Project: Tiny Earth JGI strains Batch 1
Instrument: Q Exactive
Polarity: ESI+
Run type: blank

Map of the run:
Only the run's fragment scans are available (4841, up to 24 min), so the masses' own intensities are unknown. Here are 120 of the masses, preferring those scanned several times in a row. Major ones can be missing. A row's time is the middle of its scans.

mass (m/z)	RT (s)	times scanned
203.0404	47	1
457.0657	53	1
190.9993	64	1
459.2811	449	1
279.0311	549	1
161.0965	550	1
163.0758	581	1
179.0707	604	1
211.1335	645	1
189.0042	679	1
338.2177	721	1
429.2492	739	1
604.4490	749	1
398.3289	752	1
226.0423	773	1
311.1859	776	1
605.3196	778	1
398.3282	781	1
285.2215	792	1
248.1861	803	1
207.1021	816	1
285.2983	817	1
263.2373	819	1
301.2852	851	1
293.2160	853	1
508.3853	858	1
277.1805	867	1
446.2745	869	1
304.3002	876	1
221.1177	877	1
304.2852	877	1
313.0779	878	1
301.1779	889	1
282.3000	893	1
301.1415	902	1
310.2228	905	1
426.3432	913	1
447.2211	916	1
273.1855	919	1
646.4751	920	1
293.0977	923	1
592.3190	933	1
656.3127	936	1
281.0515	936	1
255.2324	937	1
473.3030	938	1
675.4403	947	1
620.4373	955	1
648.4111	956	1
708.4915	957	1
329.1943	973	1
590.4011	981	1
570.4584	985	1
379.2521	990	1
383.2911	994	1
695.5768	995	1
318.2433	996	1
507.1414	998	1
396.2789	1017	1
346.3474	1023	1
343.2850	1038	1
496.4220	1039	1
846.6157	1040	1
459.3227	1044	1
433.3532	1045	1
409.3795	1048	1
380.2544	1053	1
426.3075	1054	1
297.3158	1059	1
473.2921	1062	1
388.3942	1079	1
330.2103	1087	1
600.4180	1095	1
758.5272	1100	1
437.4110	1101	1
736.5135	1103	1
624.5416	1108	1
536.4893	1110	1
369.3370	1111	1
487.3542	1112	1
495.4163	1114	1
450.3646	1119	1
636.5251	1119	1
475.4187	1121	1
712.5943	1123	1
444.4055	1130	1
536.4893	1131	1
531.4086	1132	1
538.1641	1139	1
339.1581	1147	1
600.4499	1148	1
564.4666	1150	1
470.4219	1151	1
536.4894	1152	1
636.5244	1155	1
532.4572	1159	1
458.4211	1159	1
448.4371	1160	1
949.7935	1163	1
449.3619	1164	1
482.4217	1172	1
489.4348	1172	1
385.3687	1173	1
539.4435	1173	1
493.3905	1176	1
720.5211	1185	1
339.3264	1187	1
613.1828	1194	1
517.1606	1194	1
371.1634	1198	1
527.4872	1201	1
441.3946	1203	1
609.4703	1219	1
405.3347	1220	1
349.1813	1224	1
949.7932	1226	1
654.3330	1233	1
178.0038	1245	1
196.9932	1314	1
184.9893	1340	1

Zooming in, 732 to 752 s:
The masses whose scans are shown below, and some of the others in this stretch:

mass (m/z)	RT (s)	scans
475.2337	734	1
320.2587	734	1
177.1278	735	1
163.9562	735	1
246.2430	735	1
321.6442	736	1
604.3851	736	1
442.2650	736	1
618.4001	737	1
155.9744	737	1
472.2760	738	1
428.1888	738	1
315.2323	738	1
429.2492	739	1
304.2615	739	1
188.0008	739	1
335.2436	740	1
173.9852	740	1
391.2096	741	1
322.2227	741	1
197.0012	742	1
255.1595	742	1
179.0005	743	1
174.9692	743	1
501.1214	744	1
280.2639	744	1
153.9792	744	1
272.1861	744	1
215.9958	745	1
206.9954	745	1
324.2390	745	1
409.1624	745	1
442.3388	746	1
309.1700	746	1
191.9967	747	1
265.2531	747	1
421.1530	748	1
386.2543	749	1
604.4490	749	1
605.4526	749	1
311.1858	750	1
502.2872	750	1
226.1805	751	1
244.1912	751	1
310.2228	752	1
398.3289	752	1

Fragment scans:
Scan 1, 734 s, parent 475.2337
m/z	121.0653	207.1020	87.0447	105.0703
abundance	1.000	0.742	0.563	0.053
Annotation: Tentative composition C26H35O8+.
Fragment ions: 207.1020 C12H15O3+; 121.0653 C8H9O+; 105.0703 C8H9+; 87.0447 C4H7O2+
Structure candidates for C26H34O8 [M+H]+, most likely first: Cc1cc(CCC(=O)OCCOCCOCCOC(=O)CCc2ccc(O)c(C)c2)ccc1O (22%); COc1ccc(CCC(=O)OCCOCCOCCOC(=O)CCc2ccc(OC)cc2)cc1 (in silico) (5%); none of these (73%)

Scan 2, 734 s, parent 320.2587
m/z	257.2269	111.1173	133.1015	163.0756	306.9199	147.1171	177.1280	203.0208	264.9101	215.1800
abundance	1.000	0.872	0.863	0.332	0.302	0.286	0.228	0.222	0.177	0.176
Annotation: C20H34NO2+; most likely C20H30O2 as [M+NH4]+. No structure assigned.
Fragment ions: 257.2269 C19H29+ loss of CH5NO2; 215.1800 C16H23+ loss of C4H11NO2; 177.1280 C12H17O+ loss of C8H17NO; 163.0756 C10H11O2+ loss of C10H23N; 147.1171 C11H15+ loss of C9H19NO2; 133.1015 C10H13+ loss of C10H21NO2; 111.1173 C8H15+

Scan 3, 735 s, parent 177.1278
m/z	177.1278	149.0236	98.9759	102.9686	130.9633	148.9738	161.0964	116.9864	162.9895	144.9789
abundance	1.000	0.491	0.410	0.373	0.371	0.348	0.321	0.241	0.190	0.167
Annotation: Tentative composition C12H17O+. Much of the strong signal is not assigned to this ion.

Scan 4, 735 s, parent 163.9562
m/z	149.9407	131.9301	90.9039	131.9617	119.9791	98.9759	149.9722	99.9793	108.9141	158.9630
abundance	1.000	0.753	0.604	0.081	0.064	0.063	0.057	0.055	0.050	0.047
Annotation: Likely inorganic or metal-containing ion.

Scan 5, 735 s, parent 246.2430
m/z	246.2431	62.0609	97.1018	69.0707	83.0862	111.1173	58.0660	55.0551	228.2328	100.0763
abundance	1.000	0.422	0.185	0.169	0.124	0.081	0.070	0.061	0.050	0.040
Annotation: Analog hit: N-lauroylethanolamine | CCCCCCCCCCCC(=O)NCCO | [M+H]+ | delta +2.0157 | +H2. Formula C14H31NO2, [M+H]+. Likely change: two more hydrogens (a reduced form). Treat the relationship as a lead only.
Fragment ions: 246.2431 C14H32NO2+ precursor; 228.2328 C14H30NO+ loss of H2O; 111.1173 C8H15+; 97.1018 C7H13+; 83.0862 C6H11+; 69.0707 C5H9+; 62.0609 C2H8NO+ loss of C12H24O; 55.0551 C4H7+

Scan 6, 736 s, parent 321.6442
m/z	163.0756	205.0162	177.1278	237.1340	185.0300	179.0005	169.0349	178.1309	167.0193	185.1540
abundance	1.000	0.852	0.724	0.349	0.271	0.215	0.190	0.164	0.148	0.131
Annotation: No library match. Formula: undetermined.

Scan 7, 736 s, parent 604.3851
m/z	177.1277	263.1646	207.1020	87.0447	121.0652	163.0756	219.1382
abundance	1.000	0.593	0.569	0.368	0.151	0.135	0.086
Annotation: Likely Cc1cc(CCC(=O)OCCOCCOCCOC(=O)CCc2cc(C)c(O)c(C(C)(C)C)c2)cc(C(C)(C)C)c1O (C34H50O8, [M+NH4]+).
Fragment ions: 263.1646 C16H23O3+ (piece *CCOC(=O)CCc1cc(C)c(O)c(C(C)(C)C)c1); 219.1382 C14H19O2+ (piece *C(=O)CCc1cc(C)c(O)c(C(C)(C)C)c1); 207.1020 C12H15O3+; 177.1277 C12H17O+ (piece *Cc1cc(C)c(O)c(C(C)(C)C)c1); 163.0756 C10H11O2+; 121.0652 C8H9O+; 87.0447 C4H7O2+
Structure candidates for C34H50O8 [M+NH4]+, most likely first: Cc1cc(CCC(=O)OCCOCCOCCOC(=O)CCc2cc(C)c(O)c(C(C)(C)C)c2)cc(C(C)(C)C)c1O (73%); none of these (27%)

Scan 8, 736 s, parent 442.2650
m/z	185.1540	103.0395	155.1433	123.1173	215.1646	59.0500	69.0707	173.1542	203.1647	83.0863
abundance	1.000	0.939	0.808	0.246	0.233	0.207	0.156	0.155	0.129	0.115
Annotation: C19H40NO10+; most likely C19H36O10 as [M+NH4]+. No structure assigned.
Fragment ions: 215.1646 C12H23O3+; 203.1647 C11H23O3+; 185.1540 C11H21O2+; 173.1542 C10H21O2+; 155.1433 C10H19O+; 123.1173 C9H15+; 103.0395 C4H7O3+; 83.0863 C6H11+; 69.0707 C5H9+; 59.0500 C3H7O+

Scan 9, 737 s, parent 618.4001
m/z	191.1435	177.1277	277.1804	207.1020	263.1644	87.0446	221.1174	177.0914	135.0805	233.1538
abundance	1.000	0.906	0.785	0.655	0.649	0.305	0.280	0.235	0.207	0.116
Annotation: C35H56NO8+; most likely C35H52O8 as [M+NH4]+. No structure assigned.
Fragment ions: 277.1804 C17H25O3+; 263.1644 C16H23O3+; 233.1538 C15H21O2+; 221.1174 C13H17O3+; 207.1020 C12H15O3+; 191.1435 C13H19O+; 177.1277 C12H17O+; 177.0914 C11H13O2+; 135.0805 C9H11O+; 87.0446 C4H7O2+
Structure candidates for C35H52O8 [M+NH4]+, most likely first: COc1c(C)cc(CCC(=O)OCCOCCOCCOC(=O)CCc2cc(C)c(O)c(C(C)(C)C)c2)cc1C(C)(C)C (6%); CCC(C)(C)c1cc(CCC(=O)OCCOCCOCCOC(=O)CCc2cc(C)c(O)c(C(C)(C)C)c2)cc(C)c1O (in silico) (5%); Cc1cc(CCC(=O)OCCOCCOCCOC(=O)CCc2cc(C(C)(C)C)c(O)c(C)c2C)cc(C(C)(C)C)c1O (in silico) (3%); none of these (86%)

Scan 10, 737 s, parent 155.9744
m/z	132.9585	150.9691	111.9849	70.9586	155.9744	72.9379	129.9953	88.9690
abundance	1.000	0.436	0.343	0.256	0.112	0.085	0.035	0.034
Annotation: Likely inorganic or metal-containing ion.

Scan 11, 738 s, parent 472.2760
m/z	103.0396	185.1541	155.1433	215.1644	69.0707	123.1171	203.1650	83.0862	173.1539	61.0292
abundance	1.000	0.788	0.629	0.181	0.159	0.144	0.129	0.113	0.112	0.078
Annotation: C20H42NO11+; most likely C20H38O11 as [M+NH4]+. No structure assigned.
Fragment ions: 215.1644 C12H23O3+; 203.1650 C11H23O3+; 185.1541 C11H21O2+; 173.1539 C10H21O2+; 155.1433 C10H19O+; 123.1171 C9H15+; 103.0396 C4H7O3+; 83.0862 C6H11+; 69.0707 C5H9+; 61.0292 C2H5O2+

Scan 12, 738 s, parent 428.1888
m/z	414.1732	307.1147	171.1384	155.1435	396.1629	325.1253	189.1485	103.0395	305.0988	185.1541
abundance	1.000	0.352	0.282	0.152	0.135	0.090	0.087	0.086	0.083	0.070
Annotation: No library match. Formula: undetermined. Precursor loses CH4O to 396.1629. Small ions: 155.1435 C10H19O+, 103.0395 C4H7O3+.

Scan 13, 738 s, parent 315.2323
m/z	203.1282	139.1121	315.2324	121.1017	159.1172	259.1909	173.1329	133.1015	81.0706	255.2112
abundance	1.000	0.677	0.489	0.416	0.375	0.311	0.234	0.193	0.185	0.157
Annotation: The ion is C21H31O2+.
Fragment ions: 315.2324 C21H31O2+ precursor; 255.2112 C19H27+ loss of C2H4O2; 173.1329 C13H17+ loss of C8H14O2; 159.1172 C12H15+ loss of C9H16O2; 139.1121 C9H15O+ loss of C12H16O; 133.1015 C10H13+ loss of C11H18O2; 121.1017 C9H13+ loss of C12H18O2; 81.0706 C6H9+

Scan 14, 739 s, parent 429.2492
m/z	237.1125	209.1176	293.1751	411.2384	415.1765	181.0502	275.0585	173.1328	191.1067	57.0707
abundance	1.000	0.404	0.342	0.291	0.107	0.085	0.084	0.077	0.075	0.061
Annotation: The ion is C22H37O8+.
Fragment ions: 411.2384 C22H35O7+ loss of H2O; 293.1751 C17H25O4+ loss of C5H12O4; 237.1125 C13H17O4+ loss of C9H20O4; 209.1176 C12H17O3+; 191.1067 C12H15O2+; 181.0502 C9H9O4+; 173.1328 C13H17+; 57.0707 C4H9+

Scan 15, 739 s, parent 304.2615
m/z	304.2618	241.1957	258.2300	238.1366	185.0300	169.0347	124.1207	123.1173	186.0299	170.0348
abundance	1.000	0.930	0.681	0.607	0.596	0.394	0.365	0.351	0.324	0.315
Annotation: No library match. Formula: undetermined. Small ions: 123.1173 C9H15+.

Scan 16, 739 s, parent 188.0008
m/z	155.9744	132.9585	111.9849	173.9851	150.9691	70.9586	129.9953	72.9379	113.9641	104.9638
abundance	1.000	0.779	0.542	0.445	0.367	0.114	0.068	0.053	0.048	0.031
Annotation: Likely inorganic or metal-containing ion.

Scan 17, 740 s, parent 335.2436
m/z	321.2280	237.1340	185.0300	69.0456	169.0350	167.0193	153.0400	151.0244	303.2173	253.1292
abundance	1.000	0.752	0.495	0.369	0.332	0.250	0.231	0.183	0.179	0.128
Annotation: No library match. Formula: undetermined. Precursor loses CH4O to 303.2173. Small ions: 69.0456 C3H5N2+.

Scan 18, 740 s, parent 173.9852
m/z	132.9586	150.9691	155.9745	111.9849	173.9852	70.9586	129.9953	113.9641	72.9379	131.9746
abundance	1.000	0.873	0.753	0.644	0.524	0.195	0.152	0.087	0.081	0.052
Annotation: Likely inorganic or metal-containing ion.

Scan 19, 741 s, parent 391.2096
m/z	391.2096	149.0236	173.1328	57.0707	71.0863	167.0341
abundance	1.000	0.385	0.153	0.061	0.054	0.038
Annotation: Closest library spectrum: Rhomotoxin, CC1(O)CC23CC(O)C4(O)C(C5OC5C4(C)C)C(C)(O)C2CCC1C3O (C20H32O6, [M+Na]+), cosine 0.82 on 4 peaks; too weak to name it. Candidate ion formulas, none certain: C20H32NaO6+, score 0.09. Small ions: 173.1328 C13H17+, 71.0863 C5H11+, 57.0707 C4H9+.

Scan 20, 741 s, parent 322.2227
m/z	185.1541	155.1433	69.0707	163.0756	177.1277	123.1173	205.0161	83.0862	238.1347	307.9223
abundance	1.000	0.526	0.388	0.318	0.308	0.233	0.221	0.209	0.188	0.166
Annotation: C15H32NO6+; most likely C15H28O6 as [M+NH4]+. No structure assigned.
Fragment ions: 185.1541 C11H21O2+ loss of C4H11NO4; 177.1277 C12H17O+; 163.0756 C10H11O2+; 155.1433 C10H19O+ loss of C5H13NO5; 123.1173 C9H15+; 83.0862 C6H11+; 69.0707 C5H9+
Structure candidates for C15H28O6 [M+NH4]+, most likely first: 9-(acetyloxymethoxy)nonoxymethyl acetate, CC(=O)OCOCCCCCCCCCOCOC(C)=O (15%); none of these (85%)

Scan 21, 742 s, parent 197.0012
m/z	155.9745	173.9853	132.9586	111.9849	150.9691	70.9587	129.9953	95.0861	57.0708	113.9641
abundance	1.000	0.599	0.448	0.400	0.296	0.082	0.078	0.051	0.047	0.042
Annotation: Likely inorganic or metal-containing ion.

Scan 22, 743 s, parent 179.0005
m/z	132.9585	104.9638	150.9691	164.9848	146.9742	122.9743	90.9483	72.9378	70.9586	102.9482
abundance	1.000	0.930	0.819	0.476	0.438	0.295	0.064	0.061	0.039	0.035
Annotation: Likely inorganic or metal-containing ion.

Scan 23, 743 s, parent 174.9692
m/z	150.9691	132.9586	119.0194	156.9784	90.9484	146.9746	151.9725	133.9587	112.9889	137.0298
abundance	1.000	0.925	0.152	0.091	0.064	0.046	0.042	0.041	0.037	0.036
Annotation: Likely inorganic or metal-containing ion.

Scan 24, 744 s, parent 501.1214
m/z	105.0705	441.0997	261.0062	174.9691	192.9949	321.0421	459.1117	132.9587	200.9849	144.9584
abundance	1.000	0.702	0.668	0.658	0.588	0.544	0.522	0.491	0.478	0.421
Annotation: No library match. Formula: undetermined. Precursor loses C2H2O to 459.1117. Small ions: 105.0705 C8H9+.

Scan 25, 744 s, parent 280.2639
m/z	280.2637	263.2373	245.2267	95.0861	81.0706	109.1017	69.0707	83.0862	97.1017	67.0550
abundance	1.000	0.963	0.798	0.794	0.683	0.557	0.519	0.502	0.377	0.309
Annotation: Tentatively the lipid FA 18:2 amide (C18H33NO, [M+H]+).
Fragment ions: 280.2637 C18H34NO+ precursor; 263.2373 C18H31O+ loss of NH3; 245.2267 C18H29+ loss of H2O + NH3; 109.1017 C8H13+ loss of C10H21NO; 97.1017 C7H13+ loss of C11H21NO; 95.0861 C7H11+ loss of C11H23NO; 83.0862 C6H11+ loss of C12H23NO; 81.0706 C6H9+ loss of C12H25NO; 69.0707 C5H9+; 67.0550 C5H7+

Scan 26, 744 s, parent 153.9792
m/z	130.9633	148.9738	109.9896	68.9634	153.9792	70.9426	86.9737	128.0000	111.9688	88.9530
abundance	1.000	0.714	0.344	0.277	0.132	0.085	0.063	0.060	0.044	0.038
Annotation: Likely inorganic or metal-containing ion.

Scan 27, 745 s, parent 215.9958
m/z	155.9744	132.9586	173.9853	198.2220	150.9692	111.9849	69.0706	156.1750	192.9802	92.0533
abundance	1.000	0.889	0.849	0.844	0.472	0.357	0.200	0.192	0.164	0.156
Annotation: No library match. Formula: undetermined. Precursor loses C2H2O to 173.9853, C2H4O2 to 155.9744.

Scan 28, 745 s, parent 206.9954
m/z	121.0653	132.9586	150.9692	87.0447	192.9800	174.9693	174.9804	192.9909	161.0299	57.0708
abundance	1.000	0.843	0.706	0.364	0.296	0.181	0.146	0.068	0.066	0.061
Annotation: Reads as iron adduct ion (FeC5H11O5+).

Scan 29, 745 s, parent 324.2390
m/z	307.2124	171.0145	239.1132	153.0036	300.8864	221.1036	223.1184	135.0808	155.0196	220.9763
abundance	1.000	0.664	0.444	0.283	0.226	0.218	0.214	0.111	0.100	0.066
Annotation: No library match. Formula: undetermined. Precursor loses NH3 to 307.2124.

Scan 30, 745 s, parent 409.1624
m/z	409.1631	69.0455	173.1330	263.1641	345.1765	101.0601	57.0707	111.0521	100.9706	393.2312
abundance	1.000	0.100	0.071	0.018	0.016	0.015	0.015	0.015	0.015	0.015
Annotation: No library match. Candidate ion formulas, none certain: C20H21N6O4+, score 0.08. Small ions: 173.1330 C13H17+, 101.0601 C5H9O2+, 69.0455 C3H5N2+, 57.0707 C4H9+.

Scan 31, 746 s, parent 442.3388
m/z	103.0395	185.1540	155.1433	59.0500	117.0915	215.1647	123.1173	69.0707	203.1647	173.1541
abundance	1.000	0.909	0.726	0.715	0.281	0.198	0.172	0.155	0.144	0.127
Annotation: Tentatively PPG (7), CC(O)COC(C)COC(C)COC(C)COC(C)COC(C)COC(C)CO or a related isomer (C21H44O8, [M+NH4]+).
Fragment ions: 215.1647 C12H23O3+; 203.1647 C11H23O3+; 185.1540 C11H21O2+; 173.1541 C10H21O2+; 155.1433 C10H19O+; 123.1173 C9H15+; 117.0915 C6H13O2+; 103.0395 C4H7O3+; 69.0707 C5H9+; 59.0500 C3H7O+
Structure candidates for C21H44O8 [M+NH4]+, most likely first: PPG (7), CC(O)COC(C)COC(C)COC(C)COC(C)COC(C)COC(C)CO (43%); OCCCOCCCOCCCOCCCOCCCOCCCOCCCO (3%); none of these (54%)

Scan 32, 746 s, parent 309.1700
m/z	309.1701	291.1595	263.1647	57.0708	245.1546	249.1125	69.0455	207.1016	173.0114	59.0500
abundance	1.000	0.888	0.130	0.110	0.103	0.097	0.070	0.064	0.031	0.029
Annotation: C17H25O5+; most likely C17H24O5 as [M+H]+. No structure assigned.
Fragment ions: 309.1701 C17H25O5+ precursor; 291.1595 C17H23O4+ loss of H2O; 263.1647 C16H23O3+ loss of CH2O2; 249.1125 C14H17O4+ loss of C3H8O; 245.1546 C16H21O2+ loss of CH2O2 + H2O; 207.1016 C12H15O3+ loss of C5H10O2; 57.0708 C4H9+

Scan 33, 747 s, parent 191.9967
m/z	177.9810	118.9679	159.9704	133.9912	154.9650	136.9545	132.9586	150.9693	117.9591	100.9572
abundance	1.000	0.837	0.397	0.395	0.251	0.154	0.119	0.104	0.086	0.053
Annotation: Likely inorganic or metal-containing ion.

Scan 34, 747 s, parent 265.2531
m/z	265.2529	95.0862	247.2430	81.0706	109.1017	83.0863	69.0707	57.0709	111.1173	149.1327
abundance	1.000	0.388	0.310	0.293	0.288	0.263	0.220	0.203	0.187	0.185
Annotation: The ion is C18H33O+.
Fragment ions: 265.2529 C18H33O+ precursor; 247.2430 C18H31+ loss of H2O; 149.1327 C11H17+ loss of C7H16O; 111.1173 C8H15+ loss of C10H18O; 109.1017 C8H13+ loss of C10H20O; 95.0862 C7H11+ loss of C11H22O; 83.0863 C6H11+ loss of C12H22O; 81.0706 C6H9+ loss of C12H24O; 69.0707 C5H9+ loss of C13H24O; 57.0709 C4H9+

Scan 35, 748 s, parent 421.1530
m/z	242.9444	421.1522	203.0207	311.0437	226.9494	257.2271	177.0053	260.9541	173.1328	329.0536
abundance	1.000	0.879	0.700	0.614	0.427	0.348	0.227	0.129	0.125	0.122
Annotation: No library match. Formula: undetermined. Small ions: 173.1328 C13H17+.

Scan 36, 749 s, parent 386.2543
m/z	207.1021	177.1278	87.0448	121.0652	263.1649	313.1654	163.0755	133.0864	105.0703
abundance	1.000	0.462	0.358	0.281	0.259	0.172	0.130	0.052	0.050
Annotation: C20H36NO6+; most likely C20H32O6 as [M+NH4]+. No structure assigned. Class: Benzene and substituted derivatives.
Fragment ions: 313.1654 C16H25O6+ loss of C4H11N; 207.1021 C12H15O3+; 177.1278 C12H17O+; 163.0755 C10H11O2+; 133.0864 C6H13O3+; 121.0652 C8H9O+; 105.0703 C8H9+; 87.0448 C4H7O2+
Structure candidates for C20H32O6 [M+NH4]+, most likely first: Cc1cc(CCC(=O)OCCOCCOCCO)cc(C(C)(C)C)c1O (63%); none of these (37%)

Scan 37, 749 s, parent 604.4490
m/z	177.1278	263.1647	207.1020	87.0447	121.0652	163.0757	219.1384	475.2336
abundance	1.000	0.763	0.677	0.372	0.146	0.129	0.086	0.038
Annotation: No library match. Candidate ion formulas, none certain: C38H58N3O3+, score 0.34. Small ions: 121.0652 C8H9O+, 87.0447 C4H7O2+.

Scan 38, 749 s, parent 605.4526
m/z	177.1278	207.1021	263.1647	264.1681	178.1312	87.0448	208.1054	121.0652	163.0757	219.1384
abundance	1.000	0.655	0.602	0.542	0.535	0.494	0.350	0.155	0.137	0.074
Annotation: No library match. Formula: undetermined. Small ions: 121.0652 C8H9O+, 87.0448 C4H7O2+.

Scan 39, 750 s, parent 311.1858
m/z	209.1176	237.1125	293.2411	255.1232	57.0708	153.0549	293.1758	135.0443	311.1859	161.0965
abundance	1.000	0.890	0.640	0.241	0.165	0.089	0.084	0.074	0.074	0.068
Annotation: C17H27O5+; most likely C17H26O5 as [M+H]+. No structure assigned.
Fragment ions: 311.1859 C17H27O5+ precursor; 293.1758 C17H25O4+ loss of H2O; 255.1232 C13H19O5+ loss of C4H8; 237.1125 C13H17O4+ loss of C4H10O; 209.1176 C12H17O3+ loss of C5H10O2; 161.0965 C11H13O+ loss of C6H14O4; 153.0549 C8H9O3+ loss of C9H18O2; 135.0443 C8H7O2+ loss of C9H20O3; 57.0708 C4H9+

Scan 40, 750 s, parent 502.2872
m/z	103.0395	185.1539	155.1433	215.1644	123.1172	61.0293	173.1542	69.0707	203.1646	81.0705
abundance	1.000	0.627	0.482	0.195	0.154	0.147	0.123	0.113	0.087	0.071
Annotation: C21H44NO12+; most likely C21H40O12 as [M+NH4]+. No structure assigned.
Fragment ions: 215.1644 C12H23O3+; 203.1646 C11H23O3+; 185.1539 C11H21O2+; 173.1542 C10H21O2+; 155.1433 C10H19O+; 123.1172 C9H15+; 103.0395 C4H7O3+; 81.0705 C6H9+; 69.0707 C5H9+; 61.0293 C2H5O2+

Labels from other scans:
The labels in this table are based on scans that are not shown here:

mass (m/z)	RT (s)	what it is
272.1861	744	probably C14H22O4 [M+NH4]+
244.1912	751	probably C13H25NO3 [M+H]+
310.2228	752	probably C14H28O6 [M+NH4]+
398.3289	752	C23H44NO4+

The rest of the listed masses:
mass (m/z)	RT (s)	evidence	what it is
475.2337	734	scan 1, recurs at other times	tentatively C26H35O8+ (perhaps background, or a peak's tail)
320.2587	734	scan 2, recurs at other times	probably C20H30O2 [M+NH4]+ (perhaps background, or a peak's tail)
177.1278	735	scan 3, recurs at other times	tentatively C12H17O+ (the spectrum may be mixed) (perhaps background, or a peak's tail)
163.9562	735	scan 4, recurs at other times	probably an inorganic or metal-containing ion (perhaps background, or a peak's tail)
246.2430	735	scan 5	probably C14H31NO2 [M+H]+
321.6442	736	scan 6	no label
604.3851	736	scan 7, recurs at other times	likely Cc1cc(CCC(=O)OCCOCCOCCOC(=O)CCc2cc(C)c(O)c(C(C)(C)C)c2)cc(C(C)(C)C)c1O, C34H50O8 [M+NH4]+, usually a lab contaminant (perhaps background, or a peak's tail)
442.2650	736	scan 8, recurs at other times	probably C19H36O10 [M+NH4]+ (perhaps background, or a peak's tail)
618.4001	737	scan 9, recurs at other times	probably C35H52O8 [M+NH4]+ (perhaps background, or a peak's tail)
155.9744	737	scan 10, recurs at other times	probably an inorganic or metal-containing ion (perhaps background, or a peak's tail)
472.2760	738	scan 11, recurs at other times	probably C20H38O11 [M+NH4]+ (perhaps background, or a peak's tail)
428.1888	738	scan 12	no label
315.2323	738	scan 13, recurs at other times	C21H31O2+ (perhaps background, or a peak's tail)
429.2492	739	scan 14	C22H37O8+
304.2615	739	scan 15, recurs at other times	no label (perhaps background, or a peak's tail)
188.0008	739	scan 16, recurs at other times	probably an inorganic or metal-containing ion (perhaps background, or a peak's tail)
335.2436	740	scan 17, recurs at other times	no label (perhaps background, or a peak's tail)
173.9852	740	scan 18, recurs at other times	probably an inorganic or metal-containing ion (perhaps background, or a peak's tail)
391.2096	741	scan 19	no label
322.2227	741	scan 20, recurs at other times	probably C15H28O6 [M+NH4]+ (perhaps background, or a peak's tail)
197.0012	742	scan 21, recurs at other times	probably an inorganic or metal-containing ion (perhaps background, or a peak's tail)
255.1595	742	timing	probably [M+H]+ of the molecule that gives 272.1861 (C14H22O4)
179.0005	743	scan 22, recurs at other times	probably an inorganic or metal-containing ion (perhaps background, or a peak's tail)
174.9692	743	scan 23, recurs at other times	probably an inorganic or metal-containing ion (perhaps background, or a peak's tail)
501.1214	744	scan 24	no label
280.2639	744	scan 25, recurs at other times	tentatively FA 18:2 amide, C18H33NO [M+H]+ (perhaps background, or a peak's tail)
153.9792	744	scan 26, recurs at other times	probably an inorganic or metal-containing ion (perhaps background, or a peak's tail)
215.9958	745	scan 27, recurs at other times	no label (perhaps background, or a peak's tail)
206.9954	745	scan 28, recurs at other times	probably an iron adduct ion (perhaps background, or a peak's tail)
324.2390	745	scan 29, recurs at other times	no label (perhaps background, or a peak's tail)
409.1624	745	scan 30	no label
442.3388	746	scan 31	tentatively PPG (7) or an isomer, C21H44O8 [M+NH4]+, usually a lab contaminant
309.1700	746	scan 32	probably C17H24O5 [M+H]+
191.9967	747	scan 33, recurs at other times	probably an inorganic or metal-containing ion (perhaps background, or a peak's tail)
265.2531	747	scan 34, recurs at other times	C18H33O+ (perhaps background, or a peak's tail)
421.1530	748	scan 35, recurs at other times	no label (perhaps background, or a peak's tail)
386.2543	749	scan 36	probably C20H32O6 [M+NH4]+
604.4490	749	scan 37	no label
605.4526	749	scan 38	no label
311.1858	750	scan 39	probably C17H26O5 [M+H]+
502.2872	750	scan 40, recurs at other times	probably C21H40O12 [M+NH4]+ (perhaps background, or a peak's tail)
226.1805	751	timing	probably [M+H-H2O]+ of the molecule that gives 244.1912 (C13H25NO3)

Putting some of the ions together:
- At 744 s, 2 masses probably come from one molecule, C14H22O4: 272.1861 [M+NH4]+ and 255.1595 [M+H]+.
- At 751 s, 2 masses probably come from one molecule, C13H25NO3: 244.1912 [M+H]+ and 226.1805 [M+H-H2O]+.